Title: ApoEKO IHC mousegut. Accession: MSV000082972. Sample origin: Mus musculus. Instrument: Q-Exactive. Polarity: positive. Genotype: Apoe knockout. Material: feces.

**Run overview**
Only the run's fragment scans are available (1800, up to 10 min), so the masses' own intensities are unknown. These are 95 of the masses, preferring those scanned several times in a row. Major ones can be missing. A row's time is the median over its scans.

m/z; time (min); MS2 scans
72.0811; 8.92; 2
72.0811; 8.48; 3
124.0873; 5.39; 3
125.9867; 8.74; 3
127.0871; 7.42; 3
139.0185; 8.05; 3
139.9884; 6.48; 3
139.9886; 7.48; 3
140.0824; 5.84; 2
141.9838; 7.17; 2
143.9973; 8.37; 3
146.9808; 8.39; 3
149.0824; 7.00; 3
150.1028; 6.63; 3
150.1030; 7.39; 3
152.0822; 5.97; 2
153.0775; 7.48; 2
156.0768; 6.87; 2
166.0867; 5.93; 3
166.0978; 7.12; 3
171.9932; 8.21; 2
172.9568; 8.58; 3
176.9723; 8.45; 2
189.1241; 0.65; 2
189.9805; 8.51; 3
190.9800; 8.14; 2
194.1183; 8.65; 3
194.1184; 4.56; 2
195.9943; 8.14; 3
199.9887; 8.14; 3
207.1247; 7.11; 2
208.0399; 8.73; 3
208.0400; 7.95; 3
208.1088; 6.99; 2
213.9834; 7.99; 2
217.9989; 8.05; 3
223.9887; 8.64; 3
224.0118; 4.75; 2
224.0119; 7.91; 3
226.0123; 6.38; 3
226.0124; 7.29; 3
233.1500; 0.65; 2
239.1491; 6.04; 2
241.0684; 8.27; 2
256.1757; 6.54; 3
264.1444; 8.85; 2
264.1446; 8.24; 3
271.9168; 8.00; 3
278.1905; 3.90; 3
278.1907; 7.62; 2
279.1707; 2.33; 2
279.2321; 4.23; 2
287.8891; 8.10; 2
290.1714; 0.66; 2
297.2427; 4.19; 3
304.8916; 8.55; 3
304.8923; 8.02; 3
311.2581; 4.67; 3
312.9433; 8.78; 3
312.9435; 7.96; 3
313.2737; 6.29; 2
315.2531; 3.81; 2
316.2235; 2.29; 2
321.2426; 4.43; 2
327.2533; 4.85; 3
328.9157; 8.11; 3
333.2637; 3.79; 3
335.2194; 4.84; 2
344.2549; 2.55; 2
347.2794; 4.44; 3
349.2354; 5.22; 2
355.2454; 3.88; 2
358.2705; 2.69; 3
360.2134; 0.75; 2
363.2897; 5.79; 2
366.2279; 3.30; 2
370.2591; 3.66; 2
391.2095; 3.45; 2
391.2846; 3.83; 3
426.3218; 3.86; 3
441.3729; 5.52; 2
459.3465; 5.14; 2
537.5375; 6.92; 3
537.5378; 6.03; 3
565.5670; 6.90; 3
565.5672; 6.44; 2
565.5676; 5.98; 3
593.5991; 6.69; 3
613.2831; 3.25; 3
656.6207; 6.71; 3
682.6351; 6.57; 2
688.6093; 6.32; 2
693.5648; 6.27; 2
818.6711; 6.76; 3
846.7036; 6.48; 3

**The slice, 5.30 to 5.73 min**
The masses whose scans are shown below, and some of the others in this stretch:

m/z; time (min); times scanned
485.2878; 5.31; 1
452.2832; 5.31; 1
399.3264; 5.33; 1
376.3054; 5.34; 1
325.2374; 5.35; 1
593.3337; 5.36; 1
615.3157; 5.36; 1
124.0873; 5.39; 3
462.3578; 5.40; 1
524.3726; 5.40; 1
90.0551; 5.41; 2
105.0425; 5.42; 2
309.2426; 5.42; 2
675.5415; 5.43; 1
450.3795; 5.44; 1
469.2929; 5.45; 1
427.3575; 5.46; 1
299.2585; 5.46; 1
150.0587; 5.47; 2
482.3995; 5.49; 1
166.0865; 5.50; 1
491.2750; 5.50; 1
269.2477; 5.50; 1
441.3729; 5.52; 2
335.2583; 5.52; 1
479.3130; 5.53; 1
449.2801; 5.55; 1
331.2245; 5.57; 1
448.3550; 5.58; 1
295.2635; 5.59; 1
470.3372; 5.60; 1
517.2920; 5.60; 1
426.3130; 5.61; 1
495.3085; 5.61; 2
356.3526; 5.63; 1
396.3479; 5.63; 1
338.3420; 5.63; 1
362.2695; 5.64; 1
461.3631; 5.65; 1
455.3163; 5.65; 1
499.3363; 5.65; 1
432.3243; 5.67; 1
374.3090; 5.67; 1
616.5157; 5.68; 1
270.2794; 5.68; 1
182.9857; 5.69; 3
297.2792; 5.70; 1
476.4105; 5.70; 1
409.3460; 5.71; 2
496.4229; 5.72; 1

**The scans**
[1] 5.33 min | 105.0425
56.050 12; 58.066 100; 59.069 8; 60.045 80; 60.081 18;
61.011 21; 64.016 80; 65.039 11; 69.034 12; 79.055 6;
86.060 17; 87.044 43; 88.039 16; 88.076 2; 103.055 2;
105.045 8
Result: The ion is C4H6N2Na+. Another ion of the same compound would help confirm this. Some main peaks are unassigned, so the spectrum may be mixed.

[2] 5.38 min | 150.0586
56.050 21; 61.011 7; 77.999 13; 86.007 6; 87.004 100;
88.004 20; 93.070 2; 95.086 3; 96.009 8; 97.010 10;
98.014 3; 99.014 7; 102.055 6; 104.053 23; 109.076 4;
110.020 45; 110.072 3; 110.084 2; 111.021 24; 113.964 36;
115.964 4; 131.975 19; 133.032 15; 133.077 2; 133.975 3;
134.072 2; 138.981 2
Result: The ion is C5H12NO2S+. Some main peaks are unassigned, so the spectrum may be mixed.

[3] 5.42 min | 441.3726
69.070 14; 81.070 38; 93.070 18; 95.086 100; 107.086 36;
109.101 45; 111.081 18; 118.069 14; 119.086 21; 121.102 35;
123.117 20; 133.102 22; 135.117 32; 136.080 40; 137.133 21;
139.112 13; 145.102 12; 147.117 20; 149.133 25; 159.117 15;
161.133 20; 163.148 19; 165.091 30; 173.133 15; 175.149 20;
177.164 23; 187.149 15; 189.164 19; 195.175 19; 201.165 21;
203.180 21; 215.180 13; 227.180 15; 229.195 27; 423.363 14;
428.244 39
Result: Ion C30H49O2+, likely [M+H]+ of C30H48O2; structure open. (p = 0.80). Likely class: Prenol lipids.
Assigned peaks: 423.363: C30H47O+ | 229.195: C17H25+ | 227.180: C17H23+ | 215.180: C16H23+ | 203.180: C15H23+ | 201.165: C15H21+ | 195.175: C13H23O+ | 189.164: C14H21+ | 187.149: C14H19+ | 177.164: C13H21+ | 175.149: C13H19+ | 173.133: C13H17+ | 165.091: C10H13O2+ | 163.148: C12H19+ | 161.133: C12H17+ | 159.117: C12H15+ | 149.133: C11H17+ | 147.117: C11H15+ | 145.102: C11H13+ | 139.112: C9H15O+ | 137.133: C10H17+ | 135.117: C10H15+ | 133.102: C10H13+ | 123.117: C9H15+ | 121.102: C9H13+ | 119.086: C9H11+ | 111.081: C7H11O+ | 109.101: C8H13+ | 107.086: C8H11+ | 95.086: C7H11+ | 93.070: C7H9+ | 81.070: C6H9+ | 69.070: C5H9+
Chance of each structure: Soyaspongenol C, CC1(C)C=CC2(C)CCC3(C)C(=CCC4C5(C)CCC(O)C(C)(CO)C5CCC43C)C2C1 as [M+H]+ (0.28) | soyasapogenol B, CC1(C)CC(O)C2(C)CCC3(C)C(=CCC4C5(C)CCC(O)C(C)(CO)C5CCC43C)C2C1 as [M+H-H2O]+ (0.08) | CC1C(=O)CCC2C1(C)CCC1C2(C)CCC2(C)C3CC(C)(CO)CCC3(CO)CCC12C as [M+H-H2O]+ (0.03) | other (0.61)

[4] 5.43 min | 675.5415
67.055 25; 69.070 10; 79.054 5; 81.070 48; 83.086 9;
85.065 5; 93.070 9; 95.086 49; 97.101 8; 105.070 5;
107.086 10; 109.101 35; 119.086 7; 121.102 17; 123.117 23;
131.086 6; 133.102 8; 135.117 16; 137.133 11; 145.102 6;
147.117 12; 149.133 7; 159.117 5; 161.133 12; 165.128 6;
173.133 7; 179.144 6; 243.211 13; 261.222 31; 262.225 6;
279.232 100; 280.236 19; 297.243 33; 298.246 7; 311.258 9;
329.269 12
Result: Candidate ion formulas, none certain: C38H75O9+, score 0.88. Top candidate: [M+H]+ of C38H74O9. Assuming C38H75O9+: assigned ions: 329.269 C19H37O4+, 311.258 C19H35O3+, 297.243 C18H33O3+, 279.232 C18H31O2+, 261.222 C18H29O+, 243.211 C18H27+, 179.144 C12H19O+, 173.133 C13H17+, 165.128 C11H17O+, 161.133 C12H17+, 159.117 C12H15+, 149.133 C11H17+, 147.117 C11H15+, 145.102 C11H13+, 137.133 C10H17+, 135.117 C10H15+, 133.102 C10H13+, 131.086 C10H11+, 123.117 C9H15+, 121.102 C9H13+, 119.086 C9H11+, 109.101 C8H13+, 107.086 C8H11+, 105.070 C8H9+, 97.101 C7H13+, 95.086 C7H11+, 93.070 C7H9+, 85.065 C5H9O+, 83.086 C6H11+, 81.070 C6H9+, 79.054 C6H7+, 69.070 C5H9+, 67.055 C5H7+. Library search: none.

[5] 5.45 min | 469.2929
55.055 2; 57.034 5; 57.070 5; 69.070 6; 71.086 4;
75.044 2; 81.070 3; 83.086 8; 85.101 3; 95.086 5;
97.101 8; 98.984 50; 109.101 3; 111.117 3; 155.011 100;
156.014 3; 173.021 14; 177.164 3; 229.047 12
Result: [M+H]+ of LPG O-16:1, C22H45O8P. (p = 0.93).
Assigned peaks: 229.047: C6H14O7P+ | 173.021: C3H10O6P+ | 155.011: C3H8O5P+ | 98.984: H4O4P+ | 97.101: C7H13+ | 95.086: C7H11+ | 83.086: C6H11+ | 71.086: C5H11+ | 69.070: C5H9+ | 57.070: C4H9+ | 57.034: C3H5O+

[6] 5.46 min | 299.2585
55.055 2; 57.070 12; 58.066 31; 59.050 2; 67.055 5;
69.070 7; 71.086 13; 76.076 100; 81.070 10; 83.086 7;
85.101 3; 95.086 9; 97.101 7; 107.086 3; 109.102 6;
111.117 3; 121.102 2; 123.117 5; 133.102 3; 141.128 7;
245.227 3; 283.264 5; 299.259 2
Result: The ion is C18H35O3+. Some main peaks are unassigned, so the spectrum may be mixed.

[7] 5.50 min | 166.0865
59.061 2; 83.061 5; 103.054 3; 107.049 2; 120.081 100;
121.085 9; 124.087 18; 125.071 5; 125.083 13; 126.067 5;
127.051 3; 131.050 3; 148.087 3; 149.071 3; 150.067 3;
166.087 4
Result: [M+H]+ of C9H11NO2, probably Phenylalanine, NC(Cc1ccccc1)C(=O)O. (p = 0.89). Likely class: Carboxylic acids and derivatives.
Assigned peaks: 166.087: C9H12NO2+ precursor | 120.081: C8H10N+ phenylalanine immonium
Chance of each structure for C9H11NO2 [M+H]+: Phenylalanine, NC(Cc1ccccc1)C(=O)O (0.89) | other (0.11)

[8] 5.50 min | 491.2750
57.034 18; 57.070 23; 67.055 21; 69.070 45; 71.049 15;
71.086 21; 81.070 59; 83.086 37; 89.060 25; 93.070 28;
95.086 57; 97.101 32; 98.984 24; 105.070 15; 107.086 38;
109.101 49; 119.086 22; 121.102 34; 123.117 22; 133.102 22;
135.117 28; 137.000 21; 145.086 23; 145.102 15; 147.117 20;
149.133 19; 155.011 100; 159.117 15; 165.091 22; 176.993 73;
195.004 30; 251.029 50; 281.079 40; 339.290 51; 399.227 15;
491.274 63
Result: Appears at about the same time as scan 5, and together they fit one molecule, C22H45O8P, as [M+H]+ there and [M+Na]+ here. Likely the lipid LPG O-16:1 (C22H45O8P, [M+Na]+). Another ion of the same compound would help confirm this. (p = 0.82).
Assigned peaks: 491.274: C22H45NaO8P+ precursor | 399.227: C19H37NaO5P+ | 339.290: C21H39O3+ | 281.079: C10H18O7P+ | 251.029: C6H13NaO7P+ | 195.004: C3H9NaO6P+ | 176.993: C3H7NaO5P+ | 165.091: C10H13O2+ | 159.117: C12H15+ | 149.133: C11H17+ | 147.117: C11H15+ | 145.102: C11H13+ | 145.086: C7H13O3+ | 135.117: C10H15+ | 133.102: C10H13+ | 123.117: C9H15+ | 121.102: C9H13+ | 119.086: C9H11+ | 109.101: C8H13+ | 107.086: C8H11+ | 105.070: C8H9+ | 97.101: C7H13+ | 95.086: C7H11+ | 93.070: C7H9+ | 89.060: C4H9O2+ | 83.086: C6H11+ | 81.070: C6H9+ | 71.086: C5H11+ | 71.049: C4H7O+ | 69.070: C5H9+ | 67.055: C5H7+ | 57.070: C4H9+ | 57.034: C3H5O+

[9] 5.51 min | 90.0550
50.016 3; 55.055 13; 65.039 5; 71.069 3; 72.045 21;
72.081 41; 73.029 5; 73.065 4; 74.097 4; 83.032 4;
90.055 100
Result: Ion C3H8NO2+, likely [M+H]+ of C3H7NO2; structure open.

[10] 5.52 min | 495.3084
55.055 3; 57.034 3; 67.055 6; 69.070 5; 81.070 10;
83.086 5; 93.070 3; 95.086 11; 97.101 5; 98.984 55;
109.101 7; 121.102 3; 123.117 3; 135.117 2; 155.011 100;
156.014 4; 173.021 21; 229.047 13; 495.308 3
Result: Ion C24H48O8P+, likely [M+H]+ of C24H47O8P; structure open. (p = 0.99).
Assigned peaks: 495.308: C24H48O8P+ precursor | 229.047: C6H14O7P+ | 173.021: C3H10O6P+ | 155.011: C3H8O5P+ | 109.101: C8H13+ | 98.984: H4O4P+ | 97.101: C7H13+ | 95.086: C7H11+ | 83.086: C6H11+ | 81.070: C6H9+ | 69.070: C5H9+ | 67.055: C5H7+

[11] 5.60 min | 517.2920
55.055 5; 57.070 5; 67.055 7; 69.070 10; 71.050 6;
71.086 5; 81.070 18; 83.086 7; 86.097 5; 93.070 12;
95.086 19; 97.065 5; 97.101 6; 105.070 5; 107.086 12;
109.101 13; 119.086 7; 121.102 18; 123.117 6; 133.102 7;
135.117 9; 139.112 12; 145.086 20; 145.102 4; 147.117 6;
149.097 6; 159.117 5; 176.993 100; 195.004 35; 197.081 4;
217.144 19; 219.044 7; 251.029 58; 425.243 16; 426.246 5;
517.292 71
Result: Comes out with scan 10, and together they fit one molecule, C24H47O8P, as [M+H]+ there and [M+Na]+ here. A weak lead: LPG O-18:2, C24H47O8P, [M+Na]+. (p = 0.66).
Assigned peaks: 517.292: C24H47NaO8P+ precursor | 425.243: C21H39NaO5P+ | 251.029: C6H13NaO7P+ | 217.144: C11H21O4+ | 197.081: C10H13O4+ | 195.004: C3H9NaO6P+ | 176.993: C3H7NaO5P+ | 159.117: C12H15+ | 149.097: C10H13O+ | 147.117: C11H15+ | 145.102: C11H13+ | 145.086: C7H13O3+ | 139.112: C9H15O+ | 135.117: C10H15+ | 133.102: C10H13+ | 123.117: C9H15+ | 121.102: C9H13+ | 119.086: C9H11+ | 109.101: C8H13+ | 107.086: C8H11+ | 105.070: C8H9+ | 97.101: C7H13+ | 97.065: C6H9O+ | 95.086: C7H11+ | 93.070: C7H9+ | 83.086: C6H11+ | 81.070: C6H9+ | 71.086: C5H11+ | 71.050: C4H7O+ | 69.070: C5H9+ | 67.055: C5H7+ | 57.070: C4H9+ | 55.055: C4H7+

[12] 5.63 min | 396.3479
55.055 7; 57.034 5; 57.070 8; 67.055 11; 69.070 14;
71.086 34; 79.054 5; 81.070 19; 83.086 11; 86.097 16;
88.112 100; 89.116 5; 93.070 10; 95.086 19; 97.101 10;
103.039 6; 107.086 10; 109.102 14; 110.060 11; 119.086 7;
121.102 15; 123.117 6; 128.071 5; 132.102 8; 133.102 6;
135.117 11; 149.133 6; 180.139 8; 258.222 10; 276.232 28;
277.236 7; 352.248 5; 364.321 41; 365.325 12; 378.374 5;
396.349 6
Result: Ion C24H46NO3+, likely [M+H]+ of C24H45NO3; structure open. (p = 0.88).
Assigned peaks: 396.349: C24H46NO3+ precursor | 364.321: C23H42NO2+ | 180.139: C11H18NO+ | 149.133: C11H17+ | 135.117: C10H15+ | 133.102: C10H13+ | 132.102: C6H14NO2+ | 128.071: C6H10NO2+ | 123.117: C9H15+ | 121.102: C9H13+ | 119.086: C9H11+ | 110.060: C6H8NO+ | 109.102: C8H13+ | 107.086: C8H11+ | 103.039: C4H7O3+ | 97.101: C7H13+ | 95.086: C7H11+ | 93.070: C7H9+ | 88.112: C5H14N+ | 86.097: C5H12N+ | 83.086: C6H11+ | 81.070: C6H9+ | 79.054: C6H7+ | 71.086: C5H11+ | 69.070: C5H9+ | 67.055: C5H7+ | 57.070: C4H9+ | 57.034: C3H5O+ | 55.055: C4H7+

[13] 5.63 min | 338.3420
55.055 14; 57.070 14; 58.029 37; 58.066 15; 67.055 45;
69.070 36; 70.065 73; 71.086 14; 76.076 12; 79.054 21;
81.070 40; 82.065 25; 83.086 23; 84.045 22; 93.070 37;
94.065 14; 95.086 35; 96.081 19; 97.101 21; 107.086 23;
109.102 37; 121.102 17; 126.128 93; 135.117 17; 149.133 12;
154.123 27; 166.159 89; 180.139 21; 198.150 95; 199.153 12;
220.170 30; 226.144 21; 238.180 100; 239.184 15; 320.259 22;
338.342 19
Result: Ion C22H44NO+, likely [M+H]+ of C22H43NO; structure open. (p = 0.76).
Assigned peaks: 338.342: C22H44NO+ precursor | 166.159: C11H20N+ | 154.123: C9H16NO+ | 149.133: C11H17+ | 135.117: C10H15+ | 126.128: C8H16N+ | 121.102: C9H13+ | 109.102: C8H13+ | 107.086: C8H11+ | 97.101: C7H13+ | 96.081: C6H10N+ | 95.086: C7H11+ | 94.065: C6H8N+ | 93.070: C7H9+ | 84.045: C4H6NO+ | 83.086: C6H11+ | 82.065: C5H8N+ | 81.070: C6H9+ | 79.054: C6H7+ | 76.076: C3H10NO+ | 71.086: C5H11+ | 70.065: C4H8N+ | 69.070: C5H9+ | 67.055: C5H7+ | 58.066: C3H8N+ | 58.029: C2H4NO+ | 57.070: C4H9+ | 55.055: C4H7+

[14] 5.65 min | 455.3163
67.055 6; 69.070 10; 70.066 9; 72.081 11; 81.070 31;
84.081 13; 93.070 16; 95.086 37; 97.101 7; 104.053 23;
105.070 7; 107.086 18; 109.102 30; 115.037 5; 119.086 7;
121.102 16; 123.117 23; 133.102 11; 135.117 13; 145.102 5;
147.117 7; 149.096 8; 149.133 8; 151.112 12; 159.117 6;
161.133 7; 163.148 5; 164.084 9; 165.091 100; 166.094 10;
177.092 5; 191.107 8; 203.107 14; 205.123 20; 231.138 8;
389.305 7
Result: Fragments with one fitting formula: 161.133 C12H17+, 159.117 C12H15+, 151.112 C10H15O+, 149.133 C11H17+, 149.096 C10H13O+, 147.117 C11H15+, 145.102 C11H13+, 135.117 C10H15+, 133.102 C10H13+, 123.117 C9H15+, 121.102 C9H13+, 119.086 C9H11+, 109.102 C8H13+, 107.086 C8H11+, 105.070 C8H9+, 97.101 C7H13+, 95.086 C7H11+, 93.070 C7H9+, 84.081 C5H10N+, 81.070 C6H9+, 72.081 C4H10N+, 70.066 C4H8N+, 69.070 C5H9+, 67.055 C5H7+. Formula: undetermined. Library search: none.

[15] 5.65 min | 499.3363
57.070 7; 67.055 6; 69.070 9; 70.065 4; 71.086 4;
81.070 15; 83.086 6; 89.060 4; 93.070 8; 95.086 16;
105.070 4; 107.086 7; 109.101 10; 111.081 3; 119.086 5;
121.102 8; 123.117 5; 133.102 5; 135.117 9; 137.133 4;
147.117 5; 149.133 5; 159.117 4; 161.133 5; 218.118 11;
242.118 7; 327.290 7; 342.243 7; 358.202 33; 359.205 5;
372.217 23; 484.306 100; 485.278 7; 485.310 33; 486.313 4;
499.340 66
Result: Fragments with one fitting formula: 147.117 C11H15+, 135.117 C10H15+, 123.117 C9H15+, 121.102 C9H13+, 119.086 C9H11+, 109.101 C8H13+, 107.086 C8H11+, 95.086 C7H11+, 93.070 C7H9+, 83.086 C6H11+, 81.070 C6H9+, 69.070 C5H9+, 67.055 C5H7+, 57.070 C4H9+. Formula: undetermined. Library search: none.

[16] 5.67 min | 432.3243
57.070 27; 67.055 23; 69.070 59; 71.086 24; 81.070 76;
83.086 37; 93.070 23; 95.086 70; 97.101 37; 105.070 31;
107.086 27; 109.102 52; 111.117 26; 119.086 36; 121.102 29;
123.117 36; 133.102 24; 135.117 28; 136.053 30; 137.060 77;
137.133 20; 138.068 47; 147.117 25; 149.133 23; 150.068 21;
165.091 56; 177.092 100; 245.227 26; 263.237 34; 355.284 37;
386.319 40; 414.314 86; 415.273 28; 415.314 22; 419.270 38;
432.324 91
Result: Mass differences fit H2O to 414.314, CH2O2 to 386.319. Candidate ion formulas, none certain: C23H47NO4P+, score 0.66. Top candidate: [M+H]+ of C23H46NO4P. Assuming C23H47NO4P+: fragments: 414.314 C23H45NO3P+, 263.237 C18H31O+, 149.133 C11H17+, 147.117 C11H15+, 137.133 C10H17+, 135.117 C10H15+, 133.102 C10H13+, 123.117 C9H15+, 121.102 C9H13+, 119.086 C9H11+, 111.117 C8H15+, 109.102 C8H13+, 107.086 C8H11+, 105.070 C8H9+, 97.101 C7H13+, 95.086 C7H11+, 93.070 C7H9+, 83.086 C6H11+, 81.070 C6H9+, 71.086 C5H11+, 69.070 C5H9+, 67.055 C5H7+, 57.070 C4H9+. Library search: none.

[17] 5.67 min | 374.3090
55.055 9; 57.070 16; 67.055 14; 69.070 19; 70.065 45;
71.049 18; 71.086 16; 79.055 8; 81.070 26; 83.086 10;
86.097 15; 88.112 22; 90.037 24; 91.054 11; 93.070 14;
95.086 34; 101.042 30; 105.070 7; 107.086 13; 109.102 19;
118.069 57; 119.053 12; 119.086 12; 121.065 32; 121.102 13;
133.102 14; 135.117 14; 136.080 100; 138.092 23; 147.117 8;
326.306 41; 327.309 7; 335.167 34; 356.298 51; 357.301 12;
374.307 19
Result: Mass differences fit H2O to 356.298, CH4S to 326.306. Candidate ion formulas, none certain: C21H44NO2S+, score 0.68. Top candidate: [M+H]+ of C21H43NO2S. Assuming C21H44NO2S+: peaks explained: 356.298 C21H42NOS+, 326.306 C20H40NO2+, 147.117 C11H15+, 138.092 C8H12NO+, 136.080 C5H14NOS+, 135.117 C10H15+, 133.102 C10H13+, 121.102 C9H13+, 121.065 C8H9O+, 119.086 C9H11+, 119.053 C5H11OS+, 118.069 C5H12NS+, 109.102 C8H13+, 107.086 C8H11+, 105.070 C8H9+, 101.042 C5H9S+, 95.086 C7H11+, 93.070 C7H9+, 91.054 C7H7+, 90.037 C3H8NS+, 88.112 C5H14N+, 86.097 C5H12N+, 83.086 C6H11+, 81.070 C6H9+, 79.055 C6H7+, 71.086 C5H11+, 71.049 C4H7O+, 70.065 C4H8N+, 69.070 C5H9+, 67.055 C5H7+, 57.070 C4H9+, 55.055 C4H7+. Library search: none.

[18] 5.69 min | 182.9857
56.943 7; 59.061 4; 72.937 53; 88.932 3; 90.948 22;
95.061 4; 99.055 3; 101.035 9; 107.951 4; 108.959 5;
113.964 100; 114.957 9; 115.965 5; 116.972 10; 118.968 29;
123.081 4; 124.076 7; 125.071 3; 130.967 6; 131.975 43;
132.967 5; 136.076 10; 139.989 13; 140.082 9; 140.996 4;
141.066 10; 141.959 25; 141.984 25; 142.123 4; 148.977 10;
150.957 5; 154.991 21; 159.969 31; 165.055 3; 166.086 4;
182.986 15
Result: Likely inorganic or metal-containing ion. (p = 0.80)

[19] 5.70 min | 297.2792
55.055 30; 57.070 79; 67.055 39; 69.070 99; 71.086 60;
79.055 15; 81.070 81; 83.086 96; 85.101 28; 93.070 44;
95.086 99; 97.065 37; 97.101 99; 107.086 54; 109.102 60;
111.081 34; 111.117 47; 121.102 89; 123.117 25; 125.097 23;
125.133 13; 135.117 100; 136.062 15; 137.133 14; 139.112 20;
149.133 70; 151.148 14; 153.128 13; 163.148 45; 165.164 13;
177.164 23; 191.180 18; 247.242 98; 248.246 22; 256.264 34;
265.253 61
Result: A weak lead: FA 18:1 methyl ester, C19H36O2, [M+H]+. (p = 0.65).
Assigned peaks: 265.253: C18H33O+ | 247.242: C18H31+ | 165.164: C12H21+ | 163.148: C12H19+ | 153.128: C10H17O+ | 151.148: C11H19+ | 149.133: C11H17+ | 139.112: C9H15O+ | 137.133: C10H17+ | 135.117: C10H15+ | 125.133: C9H17+ | 125.097: C8H13O+ | 123.117: C9H15+ | 121.102: C9H13+ | 111.117: C8H15+ | 111.081: C7H11O+ | 109.102: C8H13+ | 107.086: C8H11+ | 97.101: C7H13+ | 97.065: C6H9O+ | 95.086: C7H11+ | 93.070: C7H9+ | 85.101: C6H13+ | 83.086: C6H11+ | 81.070: C6H9+ | 79.055: C6H7+ | 71.086: C5H11+ | 69.070: C5H9+ | 67.055: C5H7+ | 57.070: C4H9+ | 55.055: C4H7+

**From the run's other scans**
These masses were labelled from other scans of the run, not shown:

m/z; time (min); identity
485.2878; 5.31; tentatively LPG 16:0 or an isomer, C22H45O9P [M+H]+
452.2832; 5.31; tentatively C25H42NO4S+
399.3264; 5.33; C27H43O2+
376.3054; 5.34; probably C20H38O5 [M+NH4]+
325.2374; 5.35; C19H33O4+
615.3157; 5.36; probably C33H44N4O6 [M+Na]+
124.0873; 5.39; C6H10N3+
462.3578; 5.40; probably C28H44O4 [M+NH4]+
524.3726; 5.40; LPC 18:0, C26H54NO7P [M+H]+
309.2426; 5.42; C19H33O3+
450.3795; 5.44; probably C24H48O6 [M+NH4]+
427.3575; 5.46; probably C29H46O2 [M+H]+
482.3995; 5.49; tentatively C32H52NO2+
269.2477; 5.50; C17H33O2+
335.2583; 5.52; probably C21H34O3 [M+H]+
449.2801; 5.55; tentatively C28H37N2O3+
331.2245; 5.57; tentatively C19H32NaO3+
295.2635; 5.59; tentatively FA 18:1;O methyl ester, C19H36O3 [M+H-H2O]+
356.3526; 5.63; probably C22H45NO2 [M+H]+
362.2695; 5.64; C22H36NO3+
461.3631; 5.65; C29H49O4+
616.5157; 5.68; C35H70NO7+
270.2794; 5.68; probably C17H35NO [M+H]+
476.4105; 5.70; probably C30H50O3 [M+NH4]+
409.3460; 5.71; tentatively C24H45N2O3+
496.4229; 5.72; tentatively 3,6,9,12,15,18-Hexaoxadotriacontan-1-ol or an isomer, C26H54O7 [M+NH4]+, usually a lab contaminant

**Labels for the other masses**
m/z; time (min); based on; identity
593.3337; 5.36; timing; probably [M+H]+ of the molecule that gives 615.3157 (C33H44N4O6)
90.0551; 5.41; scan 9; probably C3H7NO2 [M+H]+
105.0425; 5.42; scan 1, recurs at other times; probably C4H6N2Na+ (the spectrum may be mixed) (perhaps background, or a peak's tail)
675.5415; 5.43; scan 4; unknown
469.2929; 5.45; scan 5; LPG O-16:1, C22H45O8P [M+H]+
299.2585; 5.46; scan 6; probably C18H35O3+ (the spectrum may be mixed)
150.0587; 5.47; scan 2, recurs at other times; probably C5H12NO2S+ (the spectrum may be mixed) (perhaps background, or a peak's tail)
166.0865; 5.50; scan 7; likely Phenylalanine, C9H11NO2 [M+H]+
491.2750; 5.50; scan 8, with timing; probably [M+Na]+ of the molecule that gives 469.2929 (LPG O-16:1)
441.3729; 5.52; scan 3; probably C30H48O2 [M+H]+
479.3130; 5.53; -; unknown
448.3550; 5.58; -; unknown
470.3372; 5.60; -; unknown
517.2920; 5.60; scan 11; tentatively LPG O-18:2, C24H47O8P [M+Na]+
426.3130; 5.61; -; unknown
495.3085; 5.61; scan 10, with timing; probably [M+H]+ of the molecule that gives 517.2920 (tentatively LPG O-18:2)
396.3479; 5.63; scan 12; probably C24H45NO3 [M+H]+
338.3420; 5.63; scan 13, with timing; probably [M+H-H2O]+ of the molecule that gives 356.3526 (C22H45NO2)
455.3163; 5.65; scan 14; unknown
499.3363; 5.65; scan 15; unknown
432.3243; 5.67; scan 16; unknown
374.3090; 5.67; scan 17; unknown
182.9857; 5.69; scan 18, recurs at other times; probably an inorganic or metal-containing ion (perhaps background, or a peak's tail)
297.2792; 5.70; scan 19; tentatively FA 18:1 methyl ester, C19H36O2 [M+H]+

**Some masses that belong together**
- At 5.36 min, 2 masses probably come from one molecule, C33H44N4O6: 615.3157 [M+Na]+ and 593.3337 [M+H]+.
- At 5.45 min, 2 masses probably come from one molecule, LPG O-16:1 (C22H45O8P): 469.2929 [M+H]+ and 491.2750 [M+Na]+.
- At 5.60 min, 2 masses probably come from one molecule, tentatively LPG O-18:2 (C24H47O8P): 517.2920 [M+Na]+ and 495.3085 [M+H]+.
- At 5.63 min, 2 masses probably come from one molecule, C22H45NO2: 356.3526 [M+H]+ and 338.3420 [M+H-H2O]+.